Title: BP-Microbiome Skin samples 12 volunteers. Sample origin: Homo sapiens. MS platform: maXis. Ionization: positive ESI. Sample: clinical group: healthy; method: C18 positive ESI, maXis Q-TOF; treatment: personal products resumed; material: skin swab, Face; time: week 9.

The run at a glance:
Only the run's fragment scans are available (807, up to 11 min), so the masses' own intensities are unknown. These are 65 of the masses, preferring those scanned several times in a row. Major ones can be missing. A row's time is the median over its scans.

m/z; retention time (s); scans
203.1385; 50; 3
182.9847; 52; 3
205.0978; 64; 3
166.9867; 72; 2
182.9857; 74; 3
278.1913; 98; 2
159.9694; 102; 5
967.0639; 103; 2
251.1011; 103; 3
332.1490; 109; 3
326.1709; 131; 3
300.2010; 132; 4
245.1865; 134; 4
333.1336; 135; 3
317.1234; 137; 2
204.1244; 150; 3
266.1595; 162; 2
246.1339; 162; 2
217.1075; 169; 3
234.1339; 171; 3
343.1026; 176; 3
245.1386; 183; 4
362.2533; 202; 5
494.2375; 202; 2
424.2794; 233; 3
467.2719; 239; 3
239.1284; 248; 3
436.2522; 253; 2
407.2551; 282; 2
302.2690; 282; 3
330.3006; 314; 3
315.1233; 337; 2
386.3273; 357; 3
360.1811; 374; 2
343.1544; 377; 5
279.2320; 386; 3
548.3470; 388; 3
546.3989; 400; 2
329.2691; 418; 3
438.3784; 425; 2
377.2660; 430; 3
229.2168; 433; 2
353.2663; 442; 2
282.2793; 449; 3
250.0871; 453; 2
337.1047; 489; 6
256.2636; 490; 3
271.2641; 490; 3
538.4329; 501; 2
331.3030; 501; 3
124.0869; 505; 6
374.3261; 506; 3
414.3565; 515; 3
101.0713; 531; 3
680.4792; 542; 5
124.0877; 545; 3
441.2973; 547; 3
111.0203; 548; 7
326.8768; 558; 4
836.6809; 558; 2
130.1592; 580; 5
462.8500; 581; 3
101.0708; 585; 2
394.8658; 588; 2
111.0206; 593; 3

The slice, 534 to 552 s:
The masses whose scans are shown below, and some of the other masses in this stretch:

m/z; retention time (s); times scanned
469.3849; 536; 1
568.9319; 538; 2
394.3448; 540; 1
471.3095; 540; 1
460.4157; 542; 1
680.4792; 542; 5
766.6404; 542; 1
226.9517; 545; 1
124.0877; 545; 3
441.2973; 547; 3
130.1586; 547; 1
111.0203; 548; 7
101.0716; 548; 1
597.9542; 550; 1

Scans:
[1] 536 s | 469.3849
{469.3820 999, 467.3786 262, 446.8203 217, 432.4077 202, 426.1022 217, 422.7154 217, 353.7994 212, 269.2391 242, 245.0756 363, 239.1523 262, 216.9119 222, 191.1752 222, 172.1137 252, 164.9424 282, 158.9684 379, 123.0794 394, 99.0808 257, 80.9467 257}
Ion formula probably C26H54NaO5+. Another ion of the same compound would help confirm this. Some main peaks are unassigned, so the spectrum may be mixed.

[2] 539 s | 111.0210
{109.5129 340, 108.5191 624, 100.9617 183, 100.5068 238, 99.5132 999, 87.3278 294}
Ion formula probably C2H8O3P+. A better scan would help confirm this. Some main peaks are unassigned, so the spectrum may be mixed.

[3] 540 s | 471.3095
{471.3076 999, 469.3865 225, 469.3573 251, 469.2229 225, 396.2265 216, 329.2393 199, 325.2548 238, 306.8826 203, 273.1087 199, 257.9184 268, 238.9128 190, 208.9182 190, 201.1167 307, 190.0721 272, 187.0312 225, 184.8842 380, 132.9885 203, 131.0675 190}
Ion formula probably C27H44NaO5+. Another ion of the same compound would help confirm this. Some main peaks are unassigned, so the spectrum may be mixed.

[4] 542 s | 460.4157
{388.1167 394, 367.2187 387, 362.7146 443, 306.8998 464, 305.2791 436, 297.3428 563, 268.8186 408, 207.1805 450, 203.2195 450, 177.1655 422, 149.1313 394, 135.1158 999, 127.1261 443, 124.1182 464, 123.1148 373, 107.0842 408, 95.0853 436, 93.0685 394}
Ion formula probably C30H54NO2+. Some main peaks are unassigned, so the spectrum may be mixed.

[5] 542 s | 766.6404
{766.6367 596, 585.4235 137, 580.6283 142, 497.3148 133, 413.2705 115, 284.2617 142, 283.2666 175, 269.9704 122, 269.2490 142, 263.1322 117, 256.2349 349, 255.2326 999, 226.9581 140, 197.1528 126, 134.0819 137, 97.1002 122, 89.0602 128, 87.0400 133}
Low-mass fragments fit 97.1002 C7H13+, 89.0602 C4H9O2+.

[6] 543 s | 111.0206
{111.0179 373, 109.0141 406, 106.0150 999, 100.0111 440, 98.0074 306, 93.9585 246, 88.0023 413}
Ion formula probably C2H8O3P+. A better scan would help confirm this. Some main peaks are unassigned, so the spectrum may be mixed.

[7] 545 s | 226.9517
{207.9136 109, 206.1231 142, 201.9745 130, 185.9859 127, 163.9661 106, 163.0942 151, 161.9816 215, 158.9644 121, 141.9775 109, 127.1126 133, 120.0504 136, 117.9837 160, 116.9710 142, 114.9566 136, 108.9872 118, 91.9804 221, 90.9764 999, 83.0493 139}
Likely salt cluster ion. A better scan would help confirm this. (p = 0.78)

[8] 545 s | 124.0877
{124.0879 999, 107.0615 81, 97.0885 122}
Composition C6H10N3+; not identified further. A better scan would help confirm this.

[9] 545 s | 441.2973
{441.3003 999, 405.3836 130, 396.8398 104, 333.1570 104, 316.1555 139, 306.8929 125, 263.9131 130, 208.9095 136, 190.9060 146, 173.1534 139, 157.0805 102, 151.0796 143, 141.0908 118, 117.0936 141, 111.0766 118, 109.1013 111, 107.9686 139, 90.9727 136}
Composition C26H42NaO4+; not identified further. Another ion of the same compound would help confirm this. Some main peaks are unassigned, so the spectrum may be mixed.

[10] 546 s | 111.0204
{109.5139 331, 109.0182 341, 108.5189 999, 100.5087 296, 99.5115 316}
Ion formula probably C2H8O3P+. A better scan would help confirm this. Some main peaks are unassigned, so the spectrum may be mixed.

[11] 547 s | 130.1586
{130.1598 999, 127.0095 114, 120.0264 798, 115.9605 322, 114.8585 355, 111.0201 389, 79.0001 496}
Composition C8H20N+; not identified further. A better scan would help confirm this. Some main peaks are unassigned, so the spectrum may be mixed.

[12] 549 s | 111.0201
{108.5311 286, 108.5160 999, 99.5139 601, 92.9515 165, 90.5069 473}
Ion formula probably C2H8O3P+. A better scan would help confirm this. Some main peaks are unassigned, so the spectrum may be mixed.

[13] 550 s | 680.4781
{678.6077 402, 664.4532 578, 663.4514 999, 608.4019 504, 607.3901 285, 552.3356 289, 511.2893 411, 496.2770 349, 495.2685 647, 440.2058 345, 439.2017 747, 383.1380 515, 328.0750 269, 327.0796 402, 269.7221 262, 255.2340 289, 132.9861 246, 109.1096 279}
Ion formula probably C42H67NO4P+. A better scan would help confirm this.

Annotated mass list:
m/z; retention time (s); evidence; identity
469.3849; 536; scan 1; tentatively C26H54NaO5+ (the spectrum may be mixed)
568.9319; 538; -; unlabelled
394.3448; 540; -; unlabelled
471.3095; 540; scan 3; tentatively C27H44NaO5+ (the spectrum may be mixed)
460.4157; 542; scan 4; tentatively C30H54NO2+ (the spectrum may be mixed)
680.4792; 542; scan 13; tentatively C42H67NO4P+
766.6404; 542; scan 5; unlabelled
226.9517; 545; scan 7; probably a salt cluster ion
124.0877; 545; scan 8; probably C6H10N3+
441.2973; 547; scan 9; probably C26H42NaO4+ (the spectrum may be mixed)
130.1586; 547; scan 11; probably C8H20N+ (the spectrum may be mixed)
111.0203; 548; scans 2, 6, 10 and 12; tentatively C2H8O3P+ (the spectrum may be mixed)
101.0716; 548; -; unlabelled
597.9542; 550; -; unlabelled